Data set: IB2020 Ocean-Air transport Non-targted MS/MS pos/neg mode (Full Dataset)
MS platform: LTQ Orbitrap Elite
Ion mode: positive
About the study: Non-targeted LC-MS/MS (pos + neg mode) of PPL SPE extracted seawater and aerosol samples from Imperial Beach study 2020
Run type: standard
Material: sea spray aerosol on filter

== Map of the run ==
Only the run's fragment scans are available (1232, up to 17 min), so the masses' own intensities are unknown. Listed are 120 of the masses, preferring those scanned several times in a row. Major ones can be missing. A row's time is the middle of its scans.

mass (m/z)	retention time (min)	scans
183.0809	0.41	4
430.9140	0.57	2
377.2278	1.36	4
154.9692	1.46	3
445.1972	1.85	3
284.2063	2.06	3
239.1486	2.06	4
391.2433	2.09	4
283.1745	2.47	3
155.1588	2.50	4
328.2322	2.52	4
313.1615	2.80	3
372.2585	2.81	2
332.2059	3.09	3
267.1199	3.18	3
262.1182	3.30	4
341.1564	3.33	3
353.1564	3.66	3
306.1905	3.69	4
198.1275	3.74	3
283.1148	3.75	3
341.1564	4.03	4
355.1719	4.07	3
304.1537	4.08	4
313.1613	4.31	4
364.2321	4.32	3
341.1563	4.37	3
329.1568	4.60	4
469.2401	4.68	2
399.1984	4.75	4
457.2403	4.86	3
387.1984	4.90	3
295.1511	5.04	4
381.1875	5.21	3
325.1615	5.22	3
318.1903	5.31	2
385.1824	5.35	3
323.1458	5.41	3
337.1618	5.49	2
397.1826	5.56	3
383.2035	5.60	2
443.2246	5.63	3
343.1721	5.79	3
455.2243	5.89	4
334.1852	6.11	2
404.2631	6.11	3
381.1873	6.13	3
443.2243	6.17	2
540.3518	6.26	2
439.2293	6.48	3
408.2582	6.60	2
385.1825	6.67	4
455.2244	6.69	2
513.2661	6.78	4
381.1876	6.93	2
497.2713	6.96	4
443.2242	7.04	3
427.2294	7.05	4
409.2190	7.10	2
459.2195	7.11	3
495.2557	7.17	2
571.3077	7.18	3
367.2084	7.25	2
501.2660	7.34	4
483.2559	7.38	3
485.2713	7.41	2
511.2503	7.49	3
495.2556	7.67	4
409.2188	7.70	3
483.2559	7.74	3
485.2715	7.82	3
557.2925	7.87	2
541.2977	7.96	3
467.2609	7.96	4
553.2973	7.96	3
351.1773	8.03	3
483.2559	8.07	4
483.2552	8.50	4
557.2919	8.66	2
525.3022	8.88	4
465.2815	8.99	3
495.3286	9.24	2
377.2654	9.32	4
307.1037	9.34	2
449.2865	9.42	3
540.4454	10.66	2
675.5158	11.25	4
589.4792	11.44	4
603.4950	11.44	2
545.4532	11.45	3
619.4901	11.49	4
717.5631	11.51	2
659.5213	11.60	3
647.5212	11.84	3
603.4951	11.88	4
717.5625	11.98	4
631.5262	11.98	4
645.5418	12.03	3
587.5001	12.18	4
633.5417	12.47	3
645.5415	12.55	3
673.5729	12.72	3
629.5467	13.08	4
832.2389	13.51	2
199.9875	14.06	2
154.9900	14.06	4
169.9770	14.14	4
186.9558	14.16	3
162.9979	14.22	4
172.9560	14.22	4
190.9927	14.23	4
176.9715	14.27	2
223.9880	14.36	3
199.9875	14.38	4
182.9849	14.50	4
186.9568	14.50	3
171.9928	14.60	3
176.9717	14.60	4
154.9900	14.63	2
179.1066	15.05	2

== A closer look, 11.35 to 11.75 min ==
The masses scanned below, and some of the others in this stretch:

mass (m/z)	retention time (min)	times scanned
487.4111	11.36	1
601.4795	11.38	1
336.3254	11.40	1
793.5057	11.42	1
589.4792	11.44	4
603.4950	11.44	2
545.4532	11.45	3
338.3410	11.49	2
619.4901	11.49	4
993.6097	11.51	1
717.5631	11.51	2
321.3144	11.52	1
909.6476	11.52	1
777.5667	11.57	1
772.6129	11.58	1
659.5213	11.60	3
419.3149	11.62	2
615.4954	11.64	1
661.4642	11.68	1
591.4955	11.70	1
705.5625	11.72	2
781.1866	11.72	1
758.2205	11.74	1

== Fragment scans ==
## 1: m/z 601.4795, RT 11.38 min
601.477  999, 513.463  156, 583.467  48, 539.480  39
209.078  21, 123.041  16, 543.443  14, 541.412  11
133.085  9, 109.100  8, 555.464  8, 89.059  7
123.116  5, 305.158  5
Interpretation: Tentative composition C36H66NaO5+. Estimated probability 0.51.
Peak formulas, by exact mass: m/z 109.100 C8H13+; m/z 209.078 C9H14NaO4+; m/z 539.480 C35H64NaO2+ (loss of CH2O3); m/z 583.467 C36H64NaO4+ (loss of H2O); m/z 601.477 precursor

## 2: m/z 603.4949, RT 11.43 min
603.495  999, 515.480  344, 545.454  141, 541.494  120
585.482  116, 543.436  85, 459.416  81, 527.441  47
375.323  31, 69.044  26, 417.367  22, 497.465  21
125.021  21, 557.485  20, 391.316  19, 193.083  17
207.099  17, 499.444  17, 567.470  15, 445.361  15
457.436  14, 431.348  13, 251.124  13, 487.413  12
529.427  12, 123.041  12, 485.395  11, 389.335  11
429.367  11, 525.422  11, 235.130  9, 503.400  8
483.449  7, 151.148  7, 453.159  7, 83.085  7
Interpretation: C36H68NaO5+; most likely C36H68O5 as [M+Na]+. No structure assigned. Estimated probability 0.73.
Peak formulas, by exact mass: m/z 125.021 C4H6NaO3+; m/z 193.083 C9H14NaO3+; m/z 207.099 C10H16NaO3+; m/z 375.323 C23H44NaO2+; m/z 391.316 C23H44NaO3+; m/z 417.367 C26H50NaO2+; m/z 457.436 C30H58NaO+; m/z 459.416 C29H56NaO2+; m/z 527.441 C33H60NaO3+ (loss of C3H8O2); m/z 541.494 C35H66NaO2+ (loss of CH2O3); m/z 543.436 C33H60NaO4+ (loss of C3H8O); m/z 585.482 C36H66NaO4+ (loss of H2O); m/z 603.495 precursor

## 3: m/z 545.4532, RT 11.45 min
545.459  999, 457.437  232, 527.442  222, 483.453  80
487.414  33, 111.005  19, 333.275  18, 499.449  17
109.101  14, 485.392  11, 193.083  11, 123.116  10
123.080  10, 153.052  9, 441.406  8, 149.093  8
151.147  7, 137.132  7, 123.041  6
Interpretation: Tentative formulas, best first: C35H61O4+ 0.79; C33H62NaO4+ 0.21. The first would be C35H60O4 as [M+H]+. Assuming C35H61O4+: fragment formulas: 527.442 C35H59O3+, 499.449 C34H59O2+, 487.414 C32H55O3+, 483.453 C34H59O+, 457.437 C32H57O+, 123.116 C9H15+, 123.080 C8H11O+, 109.101 C8H13+. Losses from the precursor: H2O to 527.442.

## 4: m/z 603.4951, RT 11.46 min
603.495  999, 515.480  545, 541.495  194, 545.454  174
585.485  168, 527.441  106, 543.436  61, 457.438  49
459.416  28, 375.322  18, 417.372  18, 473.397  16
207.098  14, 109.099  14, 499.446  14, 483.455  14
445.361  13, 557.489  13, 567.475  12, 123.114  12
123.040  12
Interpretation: C36H68NaO5+; most likely C36H68O5 as [M+Na]+. No structure assigned. Estimated probability 0.75.
Peak formulas, by exact mass: m/z 527.441 C33H60NaO3+ (loss of C3H8O2); m/z 541.495 C35H66NaO2+ (loss of CH2O3); m/z 543.436 C33H60NaO4+ (loss of C3H8O); m/z 585.485 C36H66NaO4+ (loss of H2O); m/z 603.495 precursor

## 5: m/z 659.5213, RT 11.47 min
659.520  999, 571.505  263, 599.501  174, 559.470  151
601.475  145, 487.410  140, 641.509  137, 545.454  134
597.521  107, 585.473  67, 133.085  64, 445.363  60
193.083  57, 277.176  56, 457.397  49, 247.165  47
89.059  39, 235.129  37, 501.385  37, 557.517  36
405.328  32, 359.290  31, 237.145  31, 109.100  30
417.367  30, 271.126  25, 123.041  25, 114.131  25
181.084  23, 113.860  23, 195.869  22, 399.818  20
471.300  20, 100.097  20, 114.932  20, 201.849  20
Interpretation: Losses from the precursor: H2O to 641.509, C2H4O2 to 599.501. Small ions: 109.100 C8H13+, 89.059 C4H9O2+.

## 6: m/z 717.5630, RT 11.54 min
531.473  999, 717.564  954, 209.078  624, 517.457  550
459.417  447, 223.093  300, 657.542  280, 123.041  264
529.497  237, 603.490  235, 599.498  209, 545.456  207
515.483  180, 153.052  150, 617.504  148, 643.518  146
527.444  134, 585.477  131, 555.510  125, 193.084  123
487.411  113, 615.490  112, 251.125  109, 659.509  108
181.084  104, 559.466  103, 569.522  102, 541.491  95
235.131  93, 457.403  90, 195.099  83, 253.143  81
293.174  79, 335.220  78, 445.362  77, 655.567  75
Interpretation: Losses from the precursor: C2H4O2 to 657.542, C6H10O5 to 555.510.

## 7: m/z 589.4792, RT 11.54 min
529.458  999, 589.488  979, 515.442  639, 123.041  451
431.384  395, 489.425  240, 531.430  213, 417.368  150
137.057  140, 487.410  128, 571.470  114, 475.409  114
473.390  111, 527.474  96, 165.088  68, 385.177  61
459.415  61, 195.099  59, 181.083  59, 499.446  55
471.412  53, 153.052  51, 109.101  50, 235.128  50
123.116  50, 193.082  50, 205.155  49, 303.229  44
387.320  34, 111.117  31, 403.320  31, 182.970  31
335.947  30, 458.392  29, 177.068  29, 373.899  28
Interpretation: Tentative formulas, best first: C35H66NaO5+ 0.13. Losses from the precursor: H2O to 571.470, C2H4O2 to 529.458.

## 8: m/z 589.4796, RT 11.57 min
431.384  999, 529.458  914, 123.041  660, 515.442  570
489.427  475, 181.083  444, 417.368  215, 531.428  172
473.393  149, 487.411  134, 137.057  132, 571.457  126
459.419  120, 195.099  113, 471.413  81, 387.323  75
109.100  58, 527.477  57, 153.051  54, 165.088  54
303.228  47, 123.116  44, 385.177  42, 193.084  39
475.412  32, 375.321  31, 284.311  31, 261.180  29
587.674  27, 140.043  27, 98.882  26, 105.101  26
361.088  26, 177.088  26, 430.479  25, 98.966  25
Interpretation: Tentative formulas, best first: C35H66NaO5+ 0.10. Losses from the precursor: C2H4O2 to 529.458. Small ions: 109.100 C8H13+.

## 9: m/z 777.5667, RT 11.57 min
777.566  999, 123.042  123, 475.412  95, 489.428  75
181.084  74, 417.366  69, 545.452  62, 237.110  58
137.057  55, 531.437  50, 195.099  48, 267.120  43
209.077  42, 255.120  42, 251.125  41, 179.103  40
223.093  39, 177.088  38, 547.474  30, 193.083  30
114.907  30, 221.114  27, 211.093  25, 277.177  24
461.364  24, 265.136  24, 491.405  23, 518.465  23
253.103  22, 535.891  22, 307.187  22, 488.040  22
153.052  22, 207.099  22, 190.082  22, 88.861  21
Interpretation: Tentatively CCCCCCCCCCCCCCCCCCOCCOCCOCCOCCOCCOCCOCCOCCOCCOCCOCCO or a related isomer (C40H82O12, [M+Na]+). Estimated probability 0.54. Likely class: Organooxygen compounds. Another ion of the same compound would help confirm this.

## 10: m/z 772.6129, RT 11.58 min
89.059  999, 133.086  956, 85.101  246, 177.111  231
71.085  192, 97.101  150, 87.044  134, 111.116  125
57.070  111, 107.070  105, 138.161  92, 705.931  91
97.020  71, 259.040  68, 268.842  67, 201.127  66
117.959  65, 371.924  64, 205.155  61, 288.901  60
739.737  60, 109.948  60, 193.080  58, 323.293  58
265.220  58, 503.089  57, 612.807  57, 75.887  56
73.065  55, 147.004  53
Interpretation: Appears at about the same time as scan 9, and together they fit one molecule, C40H82O12, as [M+Na]+ there and [M+NH4]+ here. Tentatively CCCCCCCCCCCCCCCCCCOCCOCCOCCOCCOCCOCCOCCOCCOCCOCCOCCO or a related isomer (C40H82O12, [M+NH4]+). Estimated probability 0.54.
Peak formulas, by exact mass: m/z 57.070 C4H9+; m/z 71.085 C5H11+; m/z 73.065 C4H9O+; m/z 85.101 C6H13+; m/z 87.044 C4H7O2+; m/z 89.059 C4H9O2+; m/z 97.101 C7H13+; m/z 107.070 C4H11O3+; m/z 111.116 C8H15+; m/z 133.086 C6H13O3+; m/z 177.111 C8H17O4+; m/z 201.127 C14H17O+; m/z 323.293 C21H39O2+

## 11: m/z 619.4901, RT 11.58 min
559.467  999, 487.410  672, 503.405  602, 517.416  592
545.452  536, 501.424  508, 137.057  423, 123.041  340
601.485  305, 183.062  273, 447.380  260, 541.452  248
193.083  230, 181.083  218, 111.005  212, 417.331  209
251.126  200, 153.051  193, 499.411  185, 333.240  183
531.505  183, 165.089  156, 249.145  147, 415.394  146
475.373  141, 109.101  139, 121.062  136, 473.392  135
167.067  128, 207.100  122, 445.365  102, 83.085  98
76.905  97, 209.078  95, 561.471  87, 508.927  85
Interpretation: Losses from the precursor: C2H4O2 to 559.467. Small ions: 109.101 C8H13+, 83.085 C6H11+.

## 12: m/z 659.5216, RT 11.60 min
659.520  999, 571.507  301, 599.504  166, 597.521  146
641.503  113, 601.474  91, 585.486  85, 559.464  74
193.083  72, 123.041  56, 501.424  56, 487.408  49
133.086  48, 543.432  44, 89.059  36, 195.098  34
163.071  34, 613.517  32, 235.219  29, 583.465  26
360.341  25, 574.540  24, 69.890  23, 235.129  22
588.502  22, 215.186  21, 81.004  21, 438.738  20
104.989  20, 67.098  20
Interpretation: Losses from the precursor: CH2O2 to 613.517. Small ions: 133.086 C6H13O3+, 89.059 C4H9O2+. Commonly read as 133.086 (polyethylene glycol unit), though other structures fit.

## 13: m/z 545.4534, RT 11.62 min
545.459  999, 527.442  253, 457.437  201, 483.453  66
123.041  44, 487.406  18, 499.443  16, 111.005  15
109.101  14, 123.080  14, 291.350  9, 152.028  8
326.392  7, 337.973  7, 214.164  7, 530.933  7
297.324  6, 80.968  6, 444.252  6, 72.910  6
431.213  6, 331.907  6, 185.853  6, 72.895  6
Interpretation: Tentative formulas, best first: C35H61O4+ 0.79; C33H62NaO4+ 0.17. The first would be C35H60O4 as [M+H]+. Assuming C35H61O4+: fragment formulas: 527.442 C35H59O3+, 483.453 C34H59O+, 457.437 C32H57O+, 123.080 C8H11O+, 109.101 C8H13+. Losses from the precursor: H2O to 527.442.

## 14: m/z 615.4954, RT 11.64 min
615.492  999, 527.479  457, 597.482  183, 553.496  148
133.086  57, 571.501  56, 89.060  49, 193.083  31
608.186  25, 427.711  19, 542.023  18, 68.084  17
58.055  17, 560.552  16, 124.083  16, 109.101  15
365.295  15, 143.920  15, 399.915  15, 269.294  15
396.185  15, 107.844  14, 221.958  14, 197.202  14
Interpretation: C37H68NaO5+; most likely C37H68O5 as [M+Na]+. No structure assigned. Estimated probability 0.71.
Peak formulas, by exact mass: m/z 193.083 C9H14NaO3+; m/z 597.482 C37H66NaO4+ (loss of H2O); m/z 615.492 precursor
Structure candidates for C37H68O5 [M+Na]+, most likely first: reticulation-1, CCCCCCCCCCCCC(O)C1CCC(C(O)CCCCCCCCCCCCCCC2=CC(C)OC2=O)O1: 9%; CCCCCCCCCCCCC=CCCC(O)C(O)CCCCCCC(O)CCCCCCCC1=CC(C)OC1=O: 9%; CCCCCCC=CCCCCCCCC(=O)C(O)(C(=O)CCCCCCCC=CCCCCCCCC)C(O)CO: 5%; uvariamicin-I, CCCCCCCCCCCCCCC(O)C1CCC(C(O)CCCCCCCCCCCCC2=CC(C)OC2=O)O1: 3%; something else: 74%

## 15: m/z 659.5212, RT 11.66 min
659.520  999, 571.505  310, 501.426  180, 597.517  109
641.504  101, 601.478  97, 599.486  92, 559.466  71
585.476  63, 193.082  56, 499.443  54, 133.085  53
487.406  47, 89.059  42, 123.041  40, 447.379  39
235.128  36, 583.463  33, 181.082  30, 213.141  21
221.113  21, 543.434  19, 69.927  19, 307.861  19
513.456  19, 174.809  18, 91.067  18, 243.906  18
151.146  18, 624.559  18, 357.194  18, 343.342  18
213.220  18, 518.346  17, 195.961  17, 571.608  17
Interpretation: Tentative composition C39H72NaO6+.
Peak formulas, by exact mass: m/z 181.082 C8H14NaO3+; m/z 193.082 C9H14NaO3+; m/z 213.220 C14H29O+; m/z 447.379 C27H52NaO3+; m/z 559.466 C34H64NaO4+; m/z 597.517 C38H70NaO3+ (loss of CH2O3); m/z 659.520 precursor

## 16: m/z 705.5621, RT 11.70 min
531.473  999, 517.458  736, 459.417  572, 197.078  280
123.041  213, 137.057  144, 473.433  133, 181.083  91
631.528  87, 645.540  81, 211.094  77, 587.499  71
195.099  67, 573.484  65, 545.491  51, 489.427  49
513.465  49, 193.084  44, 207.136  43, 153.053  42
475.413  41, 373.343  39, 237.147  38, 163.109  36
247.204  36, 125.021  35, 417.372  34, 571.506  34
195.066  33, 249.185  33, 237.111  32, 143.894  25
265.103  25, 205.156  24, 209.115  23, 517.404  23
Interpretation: Tentative formulas, best first: C41H78NaO7+ 0.18.

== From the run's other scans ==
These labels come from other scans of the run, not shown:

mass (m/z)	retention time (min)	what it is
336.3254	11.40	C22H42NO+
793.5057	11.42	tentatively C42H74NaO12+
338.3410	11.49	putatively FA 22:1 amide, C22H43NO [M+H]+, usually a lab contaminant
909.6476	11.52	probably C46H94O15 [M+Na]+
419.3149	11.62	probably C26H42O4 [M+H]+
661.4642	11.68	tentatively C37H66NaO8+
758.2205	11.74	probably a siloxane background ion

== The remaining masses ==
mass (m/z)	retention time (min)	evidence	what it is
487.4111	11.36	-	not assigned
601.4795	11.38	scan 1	tentatively C36H66NaO5+
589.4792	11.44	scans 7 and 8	not assigned
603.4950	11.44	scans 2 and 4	probably C36H68O5 [M+Na]+
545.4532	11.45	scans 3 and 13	not assigned
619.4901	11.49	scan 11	not assigned
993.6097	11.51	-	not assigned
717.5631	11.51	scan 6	not assigned
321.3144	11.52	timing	probably [M+H-NH3]+ of the molecule that gives 338.3410 (putatively FA 22:1 amide), usually a lab contaminant
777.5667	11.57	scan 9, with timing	probably [M+Na]+ of the molecule that gives 772.6129 (C40H82O12), usually a lab contaminant
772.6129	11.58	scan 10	tentatively CCCCCCCCCCCCCCCCCCOCCOCCOCCOCCOCCOCCOCCOCCOCCOCCOCCO or an isomer, C40H82O12 [M+NH4]+, usually a lab contaminant
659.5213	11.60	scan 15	tentatively C39H72NaO6+
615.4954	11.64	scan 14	probably C37H68O5 [M+Na]+
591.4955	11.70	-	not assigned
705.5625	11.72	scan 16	not assigned
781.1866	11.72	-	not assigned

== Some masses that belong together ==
- At 11.49 min, 2 masses probably come from one molecule, putatively FA 22:1 amide (C22H43NO), usually a lab contaminant: 338.3410 [M+H]+ and 321.3144 [M+H-NH3]+.
- At 11.58 min, 2 masses probably come from one molecule, tentatively CCCCCCCCCCCCCCCCCCOCCOCCOCCOCCOCCOCCOCCOCCOCCOCCOCCO or an isomer (C40H82O12), usually a lab contaminant: 772.6129 [M+NH4]+ and 777.5667 [M+Na]+.